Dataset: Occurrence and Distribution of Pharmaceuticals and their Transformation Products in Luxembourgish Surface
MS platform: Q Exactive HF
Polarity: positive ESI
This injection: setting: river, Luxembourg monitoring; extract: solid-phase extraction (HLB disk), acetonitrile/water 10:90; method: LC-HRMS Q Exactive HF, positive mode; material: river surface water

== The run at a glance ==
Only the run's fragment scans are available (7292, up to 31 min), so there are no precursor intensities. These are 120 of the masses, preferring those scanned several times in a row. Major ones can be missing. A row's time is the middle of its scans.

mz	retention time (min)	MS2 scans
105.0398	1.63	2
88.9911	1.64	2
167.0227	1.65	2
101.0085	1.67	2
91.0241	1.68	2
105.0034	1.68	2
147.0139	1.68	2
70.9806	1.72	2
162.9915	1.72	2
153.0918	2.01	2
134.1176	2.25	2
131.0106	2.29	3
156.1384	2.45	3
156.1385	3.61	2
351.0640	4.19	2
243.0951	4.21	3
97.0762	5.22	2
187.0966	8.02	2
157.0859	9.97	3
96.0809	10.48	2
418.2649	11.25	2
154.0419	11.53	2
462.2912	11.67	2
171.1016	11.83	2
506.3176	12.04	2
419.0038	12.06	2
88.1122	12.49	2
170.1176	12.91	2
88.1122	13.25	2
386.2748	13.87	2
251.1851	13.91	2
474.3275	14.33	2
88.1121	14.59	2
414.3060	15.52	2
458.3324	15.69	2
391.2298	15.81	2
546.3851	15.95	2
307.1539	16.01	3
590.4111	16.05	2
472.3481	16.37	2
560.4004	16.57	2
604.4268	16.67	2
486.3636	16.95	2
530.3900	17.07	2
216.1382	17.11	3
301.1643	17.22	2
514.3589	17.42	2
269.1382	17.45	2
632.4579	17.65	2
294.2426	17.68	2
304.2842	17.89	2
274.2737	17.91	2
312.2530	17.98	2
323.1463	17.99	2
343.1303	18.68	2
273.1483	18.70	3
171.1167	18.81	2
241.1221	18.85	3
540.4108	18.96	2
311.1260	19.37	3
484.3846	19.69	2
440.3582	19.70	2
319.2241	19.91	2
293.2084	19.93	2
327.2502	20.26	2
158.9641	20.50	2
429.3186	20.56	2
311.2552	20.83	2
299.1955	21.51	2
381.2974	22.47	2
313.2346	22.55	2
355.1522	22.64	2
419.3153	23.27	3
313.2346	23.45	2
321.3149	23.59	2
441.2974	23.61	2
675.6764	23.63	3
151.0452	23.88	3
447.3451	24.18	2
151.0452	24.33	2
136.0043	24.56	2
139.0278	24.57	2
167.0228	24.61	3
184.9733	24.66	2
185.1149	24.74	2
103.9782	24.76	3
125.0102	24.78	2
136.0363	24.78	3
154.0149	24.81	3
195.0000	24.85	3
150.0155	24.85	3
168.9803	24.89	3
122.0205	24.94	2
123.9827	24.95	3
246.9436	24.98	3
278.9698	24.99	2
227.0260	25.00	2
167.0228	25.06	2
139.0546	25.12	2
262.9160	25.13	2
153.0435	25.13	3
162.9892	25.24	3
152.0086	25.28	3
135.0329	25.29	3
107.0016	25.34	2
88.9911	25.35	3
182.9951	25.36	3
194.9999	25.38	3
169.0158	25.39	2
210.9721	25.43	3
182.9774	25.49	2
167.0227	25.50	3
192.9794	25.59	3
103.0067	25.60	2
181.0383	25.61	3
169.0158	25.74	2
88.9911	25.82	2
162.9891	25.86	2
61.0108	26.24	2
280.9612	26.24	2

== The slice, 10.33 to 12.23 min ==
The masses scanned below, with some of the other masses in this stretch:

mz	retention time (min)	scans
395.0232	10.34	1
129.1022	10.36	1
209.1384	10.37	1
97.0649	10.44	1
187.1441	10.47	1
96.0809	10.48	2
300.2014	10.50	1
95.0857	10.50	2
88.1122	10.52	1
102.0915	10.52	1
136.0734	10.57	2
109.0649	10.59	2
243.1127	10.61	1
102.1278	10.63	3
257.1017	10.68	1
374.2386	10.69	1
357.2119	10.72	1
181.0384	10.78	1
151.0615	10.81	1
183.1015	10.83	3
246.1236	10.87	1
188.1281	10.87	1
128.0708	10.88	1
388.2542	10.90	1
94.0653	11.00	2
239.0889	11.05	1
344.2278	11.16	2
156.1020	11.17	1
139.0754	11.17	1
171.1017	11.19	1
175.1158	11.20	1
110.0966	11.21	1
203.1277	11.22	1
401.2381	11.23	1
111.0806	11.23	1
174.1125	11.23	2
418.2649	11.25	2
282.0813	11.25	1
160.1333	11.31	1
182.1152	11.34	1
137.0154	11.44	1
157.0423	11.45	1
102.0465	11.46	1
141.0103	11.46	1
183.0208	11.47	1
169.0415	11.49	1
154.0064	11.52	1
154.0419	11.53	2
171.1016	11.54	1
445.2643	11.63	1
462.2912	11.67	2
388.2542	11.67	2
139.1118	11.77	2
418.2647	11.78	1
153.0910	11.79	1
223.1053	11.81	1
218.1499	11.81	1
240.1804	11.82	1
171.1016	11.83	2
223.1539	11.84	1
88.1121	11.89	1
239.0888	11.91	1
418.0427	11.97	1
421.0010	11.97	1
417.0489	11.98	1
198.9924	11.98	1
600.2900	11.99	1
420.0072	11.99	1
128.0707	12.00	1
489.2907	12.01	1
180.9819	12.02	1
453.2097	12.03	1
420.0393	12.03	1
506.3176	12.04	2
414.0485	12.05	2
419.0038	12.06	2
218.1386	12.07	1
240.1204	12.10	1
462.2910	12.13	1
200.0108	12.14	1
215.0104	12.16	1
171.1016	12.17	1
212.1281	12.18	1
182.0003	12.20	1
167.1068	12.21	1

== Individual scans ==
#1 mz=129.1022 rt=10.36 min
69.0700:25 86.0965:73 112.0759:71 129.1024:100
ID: Ion formula C6H13N2O+; adduct and structure open.
Peak assignments: 129.1024 precursor | 112.0759 C6H10NO+ | 86.0965 C5H12N+ | 69.0700 C5H9+

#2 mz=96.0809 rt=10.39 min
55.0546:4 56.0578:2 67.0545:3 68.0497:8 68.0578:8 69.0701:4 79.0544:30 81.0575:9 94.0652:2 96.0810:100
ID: Ion formula C6H10N+; adduct and structure open.
Peak assignments: 96.0810 precursor | 79.0544 C6H7+ | 69.0701 C5H9+ | 68.0497 C4H6N+ | 67.0545 C5H7+ | 55.0546 C4H7+

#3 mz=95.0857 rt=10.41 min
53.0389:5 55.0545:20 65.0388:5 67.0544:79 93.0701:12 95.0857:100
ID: Ion formula C7H11+; adduct and structure open.
Peak assignments: 95.0857 precursor | 67.0544 C5H7+ | 65.0388 C5H5+ | 55.0545 C4H7+ | 53.0389 C4H5+

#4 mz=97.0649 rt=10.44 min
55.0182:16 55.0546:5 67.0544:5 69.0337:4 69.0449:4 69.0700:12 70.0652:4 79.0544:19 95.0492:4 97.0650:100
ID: Level 4: C6H9O+.
Peak assignments: 97.0650 precursor | 79.0544 C6H7+ | 69.0700 C5H9+ | 69.0337 C4H5O+ | 67.0544 C5H7+ | 55.0546 C4H7+ | 55.0182 C3H3O+

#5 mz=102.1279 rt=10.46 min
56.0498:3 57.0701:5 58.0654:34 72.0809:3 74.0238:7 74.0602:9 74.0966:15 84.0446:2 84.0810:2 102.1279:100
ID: C6H16N+; most likely C6H15N as [M+H]+. No structure assigned. Class: Organonitrogen compounds.
Candidates for C6H15N [M+H]+, with the chance of each: Triethylamine, CCN(CC)CC (0.56) | hexylamine, CCCCCCN (0.04) | none of these (0.40)
Peak assignments: 102.1279 precursor | 74.0966 C4H12N+ | 72.0809 C4H10N+ | 58.0654 C3H8N+ | 57.0701 C4H9+

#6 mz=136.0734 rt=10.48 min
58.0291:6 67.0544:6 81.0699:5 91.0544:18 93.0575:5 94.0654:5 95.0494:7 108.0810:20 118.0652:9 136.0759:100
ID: Ion formula C8H10NO+; adduct and structure open.
Peak assignments: 136.0759 precursor | 118.0652 C8H8N+ | 108.0810 C7H10N+ | 95.0494 C6H7O+ | 94.0654 C6H8N+ | 91.0544 C7H7+ | 81.0699 C6H9+ | 67.0544 C5H7+ | 58.0291 C2H4NO+

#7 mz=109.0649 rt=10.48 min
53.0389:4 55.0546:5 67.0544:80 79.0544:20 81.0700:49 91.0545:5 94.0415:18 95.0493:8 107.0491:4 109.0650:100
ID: Ion formula C7H9O+; adduct and structure open.
Peak assignments: 109.0650 precursor | 95.0493 C6H7O+ | 94.0415 C6H6O+• | 91.0545 C7H7+ | 81.0700 C6H9+ | 79.0544 C6H7+ | 67.0544 C5H7+ | 55.0546 C4H7+ | 53.0389 C4H5+

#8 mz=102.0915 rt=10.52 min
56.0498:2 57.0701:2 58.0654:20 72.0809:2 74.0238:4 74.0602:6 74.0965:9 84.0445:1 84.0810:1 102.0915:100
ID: Ion formula C5H12NO+; adduct and structure open.
Peak assignments: 102.0915 precursor | 84.0810 C5H10N+ | 74.0965 C4H12N+ | 74.0602 C3H8NO+ | 72.0809 C4H10N+ | 58.0654 C3H8N+ | 57.0701 C4H9+ | 56.0498 C3H6N+

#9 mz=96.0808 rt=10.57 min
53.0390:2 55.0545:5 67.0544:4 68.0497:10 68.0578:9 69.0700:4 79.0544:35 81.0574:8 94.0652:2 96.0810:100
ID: Ion formula C6H10N+; adduct and structure open.
Peak assignments: 79.0544 C6H7+ | 69.0700 C5H9+ | 68.0497 C4H6N+ | 67.0544 C5H7+ | 55.0545 C4H7+ | 53.0390 C4H5+

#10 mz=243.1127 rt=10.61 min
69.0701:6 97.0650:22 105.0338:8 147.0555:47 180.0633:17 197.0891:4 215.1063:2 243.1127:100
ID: C14H15N2O2+; most likely C14H14N2O2 as [M+H]+. No structure assigned.
Peak assignments: 243.1127 precursor | 147.0555 C8H7N2O+ | 105.0338 C7H5O+ | 97.0650 C6H9O+ | 69.0701 C5H9+

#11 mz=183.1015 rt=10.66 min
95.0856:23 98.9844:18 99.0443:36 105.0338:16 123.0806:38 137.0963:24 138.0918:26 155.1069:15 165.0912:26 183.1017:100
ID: C10H15O3+; most likely C10H14O3 as [M+H]+. No structure assigned.
Peak assignments: 183.1017 precursor | 165.0912 C10H13O2+ | 155.1069 C9H15O2+ | 137.0963 C9H13O+ | 123.0806 C8H11O+ | 105.0338 C7H5O+ | 99.0443 C5H7O2+ | 95.0856 C7H11+

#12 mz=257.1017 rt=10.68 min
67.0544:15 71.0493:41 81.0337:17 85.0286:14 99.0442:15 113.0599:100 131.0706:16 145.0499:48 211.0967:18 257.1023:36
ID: C12H17O6+; most likely C12H16O6 as [M+H]+. No structure assigned.
Peak assignments: 257.1023 precursor | 211.0967 C11H15O4+ | 145.0499 C6H9O4+ | 131.0706 C6H11O3+ | 113.0599 C6H9O2+ | 99.0442 C5H7O2+ | 85.0286 C4H5O2+ | 81.0337 C5H5O+ | 71.0493 C4H7O+ | 67.0544 C5H7+

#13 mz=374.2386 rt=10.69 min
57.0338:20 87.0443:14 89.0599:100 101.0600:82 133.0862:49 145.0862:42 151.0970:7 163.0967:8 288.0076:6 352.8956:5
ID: Tentatively 1,3-bis[2-[2-(2-hydroxyethoxy)ethoxy]ethoxy]propan-2-ol, OCCOCCOCCOCC(O)COCCOCCOCCO or a related isomer (C15H32O9, [M+NH4]+). Class: Glycerolipids.
Candidates for C15H32O9 [M+NH4]+, with the chance of each: 1,3-bis[2-[2-(2-hydroxyethoxy)ethoxy]ethoxy]propan-2-ol, OCCOCCOCCOCC(O)COCCOCCOCCO (0.32) | OCCOCCOCC(COCCOCCO)OCCOCCO (0.07) | OCCOCCOCCOCCOCCOCCOCC(O)CO (0.04) | none of these (0.57)
Peak assignments: 163.0967 C7H15O4+ | 151.0970 C6H15O4+ | 145.0862 C7H13O3+ | 133.0862 C6H13O3+ | 101.0600 C5H9O2+ | 89.0599 C4H9O2+ | 87.0443 C4H7O2+ | 57.0338 C3H5O+

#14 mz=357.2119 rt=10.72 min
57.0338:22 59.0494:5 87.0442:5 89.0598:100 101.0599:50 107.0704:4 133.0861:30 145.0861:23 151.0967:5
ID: Elutes with scan 13, and together they fit one molecule, C15H32O9, as [M+NH4]+ there and [M+H]+ here. The ion is then C15H33O9+.
Candidates for C15H32O9 [M+H]+, with the chance of each: 1,3-bis[2-[2-(2-hydroxyethoxy)ethoxy]ethoxy]propan-2-ol, OCCOCCOCCOCC(O)COCCOCCOCCO (0.10) | OCCOCCOCCOCCOCC(O)COCCOCCO (in silico) (0.07) | none of these (0.83)
Peak assignments: 151.0967 C6H15O4+ | 145.0861 C7H13O3+ | 133.0861 C6H13O3+ | 107.0704 C4H11O3+ | 101.0599 C5H9O2+ | 89.0598 C4H9O2+ | 87.0442 C4H7O2+ | 59.0494 C3H7O+ | 57.0338 C3H5O+

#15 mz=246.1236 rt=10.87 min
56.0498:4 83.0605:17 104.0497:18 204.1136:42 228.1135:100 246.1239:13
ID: 4-Acetamidoantipyrine, C13H15N3O2, [M+H]+, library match (level 2). SMILES n1(C)c(C)c(NC(C)=O)c(=O)n1-c1ccccc1. Belongs to Organoheterocyclic compounds / Azoles.
Peak assignments: 246.1239 precursor | 228.1135 C13H14N3O+ | 204.1136 C11H14N3O+ | 104.0497 C7H6N+ | 83.0605 C4H7N2+ | 56.0498 C3H6N+

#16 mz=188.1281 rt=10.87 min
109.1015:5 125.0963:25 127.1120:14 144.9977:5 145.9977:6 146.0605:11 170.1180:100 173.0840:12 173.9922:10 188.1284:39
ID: Ion formula C9H18NO3+; adduct and structure open.
Peak assignments: 188.1284 precursor | 170.1180 C9H16NO2+ | 127.1120 C8H15O+ | 125.0963 C8H13O+ | 109.1015 C8H13+

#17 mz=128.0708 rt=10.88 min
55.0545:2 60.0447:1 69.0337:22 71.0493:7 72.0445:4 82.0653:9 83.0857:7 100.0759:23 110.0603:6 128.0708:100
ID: C6H10NO2+; most likely C6H9NO2 as [M+H]+. No structure assigned.
Peak assignments: 128.0708 precursor | 110.0603 C6H8NO+ | 100.0759 C5H10NO+ | 82.0653 C5H8N+ | 72.0445 C3H6NO+ | 71.0493 C4H7O+ | 69.0337 C4H5O+ | 60.0447 C2H6NO+ | 55.0545 C4H7+

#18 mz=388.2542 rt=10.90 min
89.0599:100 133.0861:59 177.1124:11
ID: [M+NH4]+ of C16H34O9: Octaethylene glycol, OCCOCCOCCOCCOCCOCCOCCOCCO, or an isomer much like it. Class: Organooxygen compounds.
Candidates for C16H34O9 [M+NH4]+, with the chance of each: Octaethylene glycol, OCCOCCOCCOCCOCCOCCOCCOCCO (0.46) | none of these (0.54)
Peak assignments: 177.1124 C8H17O4+ | 133.0861 C6H13O3+ | 89.0599 C4H9O2+

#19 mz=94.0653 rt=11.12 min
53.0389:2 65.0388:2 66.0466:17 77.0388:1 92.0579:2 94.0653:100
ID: Ion formula C6H8N+; adduct and structure open. Class: Benzene and substituted derivatives.
Peak assignments: 77.0388 C6H5+ | 65.0388 C5H5+ | 53.0389 C4H5+

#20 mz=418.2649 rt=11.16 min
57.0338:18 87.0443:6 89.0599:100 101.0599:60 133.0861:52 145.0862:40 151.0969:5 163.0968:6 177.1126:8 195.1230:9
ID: C17H40NO10+; most likely C17H36O10 as [M+NH4]+. No structure assigned. Class: Glycerolipids.
Candidates for C17H36O10 [M+NH4]+, with the chance of each: OCCOCCOCCOCCOCCOCC(O)COCCOCCO (in silico) (0.08) | OCCOCCOCCOCCOCC(O)COCCOCCOCCO (in silico) (0.07) | none of these (0.85)
Peak assignments: 195.1230 C8H19O5+ | 177.1126 C8H17O4+ | 163.0968 C7H15O4+ | 151.0969 C6H15O4+ | 145.0862 C7H13O3+ | 133.0861 C6H13O3+ | 101.0599 C5H9O2+ | 89.0599 C4H9O2+ | 87.0443 C4H7O2+ | 57.0338 C3H5O+

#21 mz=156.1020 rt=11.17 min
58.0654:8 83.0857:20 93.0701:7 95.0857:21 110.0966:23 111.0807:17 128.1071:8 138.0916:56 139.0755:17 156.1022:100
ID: C8H14NO2+; most likely C8H13NO2 as [M+H]+. No structure assigned.
Peak assignments: 156.1022 precursor | 139.0755 C8H11O2+ | 138.0916 C8H12NO+ | 128.1071 C7H14NO+ | 111.0807 C7H11O+ | 110.0966 C7H12N+ | 95.0857 C7H11+ | 93.0701 C7H9+ | 83.0857 C6H11+ | 58.0654 C3H8N+

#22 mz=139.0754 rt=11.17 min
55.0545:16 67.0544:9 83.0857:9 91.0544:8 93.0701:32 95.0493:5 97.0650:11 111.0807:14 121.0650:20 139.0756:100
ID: Elutes with scan 21, and the two masses fit one molecule, C8H13NO2, as [M+H]+ there and [M+H-NH3]+ here. So this ion is probably C8H11O2+.
Peak assignments: 139.0756 precursor | 121.0650 C8H9O+ | 111.0807 C7H11O+ | 97.0650 C6H9O+ | 95.0493 C6H7O+ | 93.0701 C7H9+ | 91.0544 C7H7+ | 83.0857 C6H11+ | 67.0544 C5H7+ | 55.0545 C4H7+

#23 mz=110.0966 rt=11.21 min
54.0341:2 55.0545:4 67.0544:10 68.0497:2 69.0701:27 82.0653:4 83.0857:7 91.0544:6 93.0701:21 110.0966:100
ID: Ion formula C7H12N+; adduct and structure open. Class: Organonitrogen compounds.
Peak assignments: 110.0966 precursor | 93.0701 C7H9+ | 83.0857 C6H11+ | 82.0653 C5H8N+ | 69.0701 C5H9+ | 68.0497 C4H6N+ | 67.0544 C5H7+ | 55.0545 C4H7+ | 54.0341 C3H4N+

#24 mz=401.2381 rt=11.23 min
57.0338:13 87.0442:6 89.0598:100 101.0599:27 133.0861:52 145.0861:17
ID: Appears at about the same time as scan 20, and the two masses fit one molecule, C17H36O10, as [M+NH4]+ there and [M+H]+ here. So this ion is probably C17H37O10+.
Candidates for C17H36O10 [M+H]+, with the chance of each: OCCOCCOCCOCCOCC(O)COCCOCCOCCO (in silico) (0.08) | OCCOCCOCCOCCOCC(CO)OCCOCCOCCO (in silico) (0.03) | none of these (0.89)
Peak assignments: 145.0861 C7H13O3+ | 133.0861 C6H13O3+ | 101.0599 C5H9O2+ | 89.0598 C4H9O2+ | 87.0442 C4H7O2+ | 57.0338 C3H5O+

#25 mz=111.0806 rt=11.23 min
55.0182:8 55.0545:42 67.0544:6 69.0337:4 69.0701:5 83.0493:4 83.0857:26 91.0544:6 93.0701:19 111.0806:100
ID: Ion formula C7H11O+; adduct and structure open.
Peak assignments: 111.0806 precursor | 93.0701 C7H9+ | 83.0857 C6H11+ | 83.0493 C5H7O+ | 69.0701 C5H9+ | 69.0337 C4H5O+ | 67.0544 C5H7+ | 55.0545 C4H7+ | 55.0182 C3H3O+

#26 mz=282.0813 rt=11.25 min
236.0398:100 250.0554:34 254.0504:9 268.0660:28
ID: Mass differences fit CH4O to 250.0554, C2H6O to 236.0398.

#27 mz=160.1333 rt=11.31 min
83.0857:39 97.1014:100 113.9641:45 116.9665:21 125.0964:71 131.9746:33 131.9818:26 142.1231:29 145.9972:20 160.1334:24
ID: Ion formula C8H18NO2+; adduct and structure open.
Peak assignments: 160.1334 precursor | 142.1231 C8H16NO+ | 125.0964 C8H13O+ | 97.1014 C7H13+ | 83.0857 C6H11+

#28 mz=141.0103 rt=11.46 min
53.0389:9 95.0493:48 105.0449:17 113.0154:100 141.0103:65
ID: C7H6ClO+; most likely C7H5ClO as [M+H]+. No structure assigned. Class: Benzene and substituted derivatives.
Candidates for C7H5ClO [M+H]+, with the chance of each: 4-Chlorobenzaldehyde, O=Cc1ccc(Cl)cc1 (0.24) | 2-Chlorobenzaldehyde, O=Cc1ccccc1Cl (0.13) | 3-chlorobenzaldehyde, O=Cc1cccc(Cl)c1 (0.10) | none of these (0.53)
Peak assignments: 141.0103 precursor | 113.0154 C6H6Cl+ | 53.0389 C4H5+

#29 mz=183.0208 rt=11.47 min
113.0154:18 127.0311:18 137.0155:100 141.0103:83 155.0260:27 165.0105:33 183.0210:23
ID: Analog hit: Tropic acid | O=C(O)C(CO)c1ccccc1 | [M+H-H2O]+ | delta +33.9610 | +Cl -H. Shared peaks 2, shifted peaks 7. That gives C9H8ClO2+. Likely change: a chlorinated form.
Peak assignments: 183.0210 precursor | 165.0105 C9H6ClO+ | 155.0260 C8H8ClO+ | 141.0103 C7H6ClO+ | 137.0155 C8H6Cl+ | 127.0311 C7H8Cl+ | 113.0154 C6H6Cl+

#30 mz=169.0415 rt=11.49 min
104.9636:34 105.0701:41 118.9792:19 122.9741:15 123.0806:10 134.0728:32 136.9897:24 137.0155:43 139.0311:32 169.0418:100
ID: Ion formula C9H10ClO+; adduct and structure open.
Candidates for C9H11ClO2 [M+H-H2O]+, with the chance of each: 1-(4-chlorophenyl)-2-methoxyethanol, COCC(O)c1ccc(Cl)cc1 (0.10) | none of these (0.90)
Peak assignments: 169.0418 precursor | 139.0311 C8H8Cl+ | 137.0155 C8H6Cl+ | 134.0728 C9H10O+• | 105.0701 C8H9+

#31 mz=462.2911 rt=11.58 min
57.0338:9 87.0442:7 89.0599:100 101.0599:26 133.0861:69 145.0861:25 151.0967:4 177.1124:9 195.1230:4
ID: C19H44NO11+; most likely C19H40O11 as [M+NH4]+. No structure assigned. Class: Glycerolipids.
Candidates for C19H40O11 [M+NH4]+, with the chance of each: OCCOCCOCCOCCOCC(O)COCCOCCOCCOCCO (in silico) (0.06) | OCCOCCOCCOCCOCCOCC(O)COCCOCCOCCO (in silico) (0.05) | none of these (0.89)
Peak assignments: 195.1230 C8H19O5+ | 177.1124 C8H17O4+ | 151.0967 C6H15O4+ | 145.0861 C7H13O3+ | 133.0861 C6H13O3+ | 101.0599 C5H9O2+ | 89.0599 C4H9O2+ | 87.0442 C4H7O2+ | 57.0338 C3H5O+

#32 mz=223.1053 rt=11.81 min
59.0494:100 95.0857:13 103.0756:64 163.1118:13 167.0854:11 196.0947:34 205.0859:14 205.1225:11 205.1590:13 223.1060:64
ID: Mass differences fit HCN to 196.0947. Fragments with one fitting formula: 103.0756 C5H11O2+, 95.0857 C7H11+, 59.0494 C3H7O+.

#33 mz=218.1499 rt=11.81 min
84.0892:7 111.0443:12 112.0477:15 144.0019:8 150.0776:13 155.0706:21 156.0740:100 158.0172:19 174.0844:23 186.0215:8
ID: Unassigned.

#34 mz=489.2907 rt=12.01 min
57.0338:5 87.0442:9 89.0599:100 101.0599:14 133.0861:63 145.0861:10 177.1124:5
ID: Ion formula C21H45O12+; adduct and structure open.
Peak assignments: 177.1124 C8H17O4+ | 145.0861 C7H13O3+ | 133.0861 C6H13O3+ | 101.0599 C5H9O2+ | 89.0599 C4H9O2+ | 87.0442 C4H7O2+ | 57.0338 C3H5O+

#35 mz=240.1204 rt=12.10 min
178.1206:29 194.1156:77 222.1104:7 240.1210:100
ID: C10H19NNaO4+; most likely C10H19NO4 as [M+Na]+. No structure assigned.
Peak assignments: 240.1210 precursor | 222.1104 C10H17NNaO3+ | 194.1156 C9H17NNaO2+ | 178.1206 C9H17NNaO+

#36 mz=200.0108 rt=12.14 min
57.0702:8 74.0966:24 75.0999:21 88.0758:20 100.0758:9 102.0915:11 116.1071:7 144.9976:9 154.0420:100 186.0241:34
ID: Unknown.

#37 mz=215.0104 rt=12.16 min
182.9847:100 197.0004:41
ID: C9H8ClO4+; most likely C9H7ClO4 as [M+H]+. No structure assigned.
Candidates for C9H7ClO4 [M+H]+, with the chance of each: 2-chloro-6-methoxycarbonylbenzoic acid, COC(=O)c1cccc(Cl)c1C(=O)O (0.26) | 3-chloro-5-methoxycarbonylbenzoic acid, COC(=O)c1cc(Cl)cc(C(=O)O)c1 (0.06) | 2-chloro-5-methoxycarbonylbenzoic acid, COC(=O)c1ccc(Cl)c(C(=O)O)c1 (0.06) | 3-chloro-2-methoxycarbonylbenzoic acid, COC(=O)c1c(Cl)cccc1C(=O)O (in silico) (0.03) | none of these (0.59)
Peak assignments: 197.0004 C9H6ClO3+ | 182.9847 C8H4ClO3+

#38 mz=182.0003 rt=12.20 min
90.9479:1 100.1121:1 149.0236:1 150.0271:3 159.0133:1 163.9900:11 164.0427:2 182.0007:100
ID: Ion formula probably C8H5ClNO2+.
Candidates for C8H4ClNO2 [M+H]+, with the chance of each: 2-chloro-5-cyanobenzoic acid, N#Cc1ccc(Cl)c(C(=O)O)c1 (0.20) | none of these (0.80)

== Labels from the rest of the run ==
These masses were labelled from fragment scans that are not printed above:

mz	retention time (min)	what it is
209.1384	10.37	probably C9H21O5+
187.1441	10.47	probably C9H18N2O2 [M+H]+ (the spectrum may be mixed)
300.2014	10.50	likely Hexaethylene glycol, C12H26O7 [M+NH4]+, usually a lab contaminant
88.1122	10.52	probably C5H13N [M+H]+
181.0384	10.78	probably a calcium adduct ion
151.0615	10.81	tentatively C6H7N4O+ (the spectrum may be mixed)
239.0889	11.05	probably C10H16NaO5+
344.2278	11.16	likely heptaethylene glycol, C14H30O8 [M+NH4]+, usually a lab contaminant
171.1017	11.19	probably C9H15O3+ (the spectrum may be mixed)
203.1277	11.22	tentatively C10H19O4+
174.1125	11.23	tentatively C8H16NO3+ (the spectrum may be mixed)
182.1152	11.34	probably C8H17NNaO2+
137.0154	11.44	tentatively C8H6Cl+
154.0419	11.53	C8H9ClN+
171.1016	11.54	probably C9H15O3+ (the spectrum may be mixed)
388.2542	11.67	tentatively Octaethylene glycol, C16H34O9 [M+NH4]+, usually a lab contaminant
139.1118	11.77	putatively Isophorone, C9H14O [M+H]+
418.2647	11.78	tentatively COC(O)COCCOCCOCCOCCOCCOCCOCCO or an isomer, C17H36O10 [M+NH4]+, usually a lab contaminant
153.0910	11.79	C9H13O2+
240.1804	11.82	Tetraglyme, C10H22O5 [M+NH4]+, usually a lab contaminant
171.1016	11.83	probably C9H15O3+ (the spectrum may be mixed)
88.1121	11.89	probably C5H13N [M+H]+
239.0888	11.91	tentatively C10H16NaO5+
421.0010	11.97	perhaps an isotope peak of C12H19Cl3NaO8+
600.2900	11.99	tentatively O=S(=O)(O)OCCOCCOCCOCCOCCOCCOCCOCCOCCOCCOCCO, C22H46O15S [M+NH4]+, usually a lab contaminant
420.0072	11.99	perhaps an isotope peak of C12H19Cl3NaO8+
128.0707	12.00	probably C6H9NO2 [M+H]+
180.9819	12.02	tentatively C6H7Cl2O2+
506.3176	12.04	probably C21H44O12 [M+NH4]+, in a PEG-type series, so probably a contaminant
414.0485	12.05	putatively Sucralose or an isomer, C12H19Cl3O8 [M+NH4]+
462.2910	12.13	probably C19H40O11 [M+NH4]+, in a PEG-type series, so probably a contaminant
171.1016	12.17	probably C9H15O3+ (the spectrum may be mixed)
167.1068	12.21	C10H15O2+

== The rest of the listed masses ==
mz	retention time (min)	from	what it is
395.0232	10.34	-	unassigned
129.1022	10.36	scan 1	C6H13N2O+
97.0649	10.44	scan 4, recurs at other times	C6H9O+ (perhaps background, or a peak's tail)
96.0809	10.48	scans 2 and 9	C6H10N+
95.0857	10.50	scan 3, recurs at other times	C7H11+ (perhaps background, or a peak's tail)
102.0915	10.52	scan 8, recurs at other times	C5H12NO+ (perhaps background, or a peak's tail)
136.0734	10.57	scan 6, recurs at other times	C8H10NO+ (perhaps background, or a peak's tail)
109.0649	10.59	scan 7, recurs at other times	C7H9O+ (perhaps background, or a peak's tail)
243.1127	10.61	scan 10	probably C14H14N2O2 [M+H]+
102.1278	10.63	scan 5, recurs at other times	probably C6H15N [M+H]+ (perhaps background, or a peak's tail)
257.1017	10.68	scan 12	probably C12H16O6 [M+H]+
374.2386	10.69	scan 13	tentatively 1,3-bis[2-[2-(2-hydroxyethoxy)ethoxy]ethoxy]propan-2-ol or an isomer, C15H32O9 [M+NH4]+, usually a lab contaminant
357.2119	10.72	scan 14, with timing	probably [M+H]+ of the molecule that gives 374.2386 (C15H32O9), usually a lab contaminant
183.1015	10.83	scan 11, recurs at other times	probably C10H14O3 [M+H]+ (perhaps background, or a peak's tail)
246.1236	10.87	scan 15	putatively 4-Acetamidoantipyrine, C13H15N3O2 [M+H]+
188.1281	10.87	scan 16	C9H18NO3+
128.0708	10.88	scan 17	probably C6H9NO2 [M+H]+
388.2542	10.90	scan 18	Octaethylene glycol or an isomer, C16H34O9 [M+NH4]+, usually a lab contaminant
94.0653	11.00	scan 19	C6H8N+
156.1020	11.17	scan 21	probably C8H13NO2 [M+H]+
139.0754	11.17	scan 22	C8H11O2+
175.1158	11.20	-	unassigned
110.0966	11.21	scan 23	C7H12N+
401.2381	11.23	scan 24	probably C17H36O10 [M+H]+
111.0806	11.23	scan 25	C7H11O+
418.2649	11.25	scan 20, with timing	probably [M+NH4]+ of the molecule that gives 401.2381 (C17H36O10)
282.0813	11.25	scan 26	unassigned
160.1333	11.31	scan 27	C8H18NO2+
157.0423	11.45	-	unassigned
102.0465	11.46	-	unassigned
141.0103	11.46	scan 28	probably C7H5ClO [M+H]+
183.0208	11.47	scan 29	C9H8ClO2+
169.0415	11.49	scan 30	C9H10ClO+
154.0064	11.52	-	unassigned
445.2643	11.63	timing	probably [M+H]+ of the molecule that gives 462.2912 (C19H40O11), in a PEG-type series, so probably a contaminant
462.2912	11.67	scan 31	probably C19H40O11 [M+NH4]+, in a PEG-type series, so probably a contaminant
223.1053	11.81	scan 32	unassigned
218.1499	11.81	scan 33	unassigned
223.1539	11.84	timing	probably [M+H]+ of the molecule that gives 240.1804 (Tetraglyme), usually a lab contaminant
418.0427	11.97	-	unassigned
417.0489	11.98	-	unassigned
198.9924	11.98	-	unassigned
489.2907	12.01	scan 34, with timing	probably [M+H]+ of the molecule that gives 506.3176 (C21H44O12), in a PEG-type series, so probably a contaminant
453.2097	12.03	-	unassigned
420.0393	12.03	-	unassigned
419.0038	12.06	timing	probably [M+Na]+ of the molecule that gives 414.0485 (putatively Sucralose or an isomer)
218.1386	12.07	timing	probably [M+H]+ of the molecule that gives 240.1204 (C10H19NO4)
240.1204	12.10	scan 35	probably C10H19NO4 [M+Na]+
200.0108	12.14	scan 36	unassigned
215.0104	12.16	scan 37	probably C9H7ClO4 [M+H]+
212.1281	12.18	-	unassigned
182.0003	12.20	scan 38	tentatively C8H5ClNO2+

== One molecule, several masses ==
- At 10.69 min, 2 masses probably come from one molecule, tentatively 1,3-bis[2-[2-(2-hydroxyethoxy)ethoxy]ethoxy]propan-2-ol or an isomer (C15H32O9), usually a lab contaminant: 374.2386 [M+NH4]+ and 357.2119 [M+H]+.
- At 11.23 min, 2 masses probably come from one molecule, C17H36O10: 401.2381 [M+H]+ and 418.2649 [M+NH4]+.
- At 11.67 min, 2 masses probably come from one molecule, C19H40O11, in a PEG-type series, so probably a contaminant: 462.2912 [M+NH4]+ and 445.2643 [M+H]+.
- At 11.82 min, 2 masses probably come from one molecule, Tetraglyme (C10H22O5), usually a lab contaminant: 240.1804 [M+NH4]+ and 223.1539 [M+H]+.
- At 12.04 min, 2 masses probably come from one molecule, C21H44O12, in a PEG-type series, so probably a contaminant: 506.3176 [M+NH4]+ and 489.2907 [M+H]+.
- At 12.05 min, 2 masses probably come from one molecule, putatively Sucralose or an isomer (C12H19Cl3O8): 414.0485 [M+NH4]+ and 419.0038 [M+Na]+.
- At 12.10 min, 2 masses probably come from one molecule, C10H19NO4: 240.1204 [M+Na]+ and 218.1386 [M+H]+.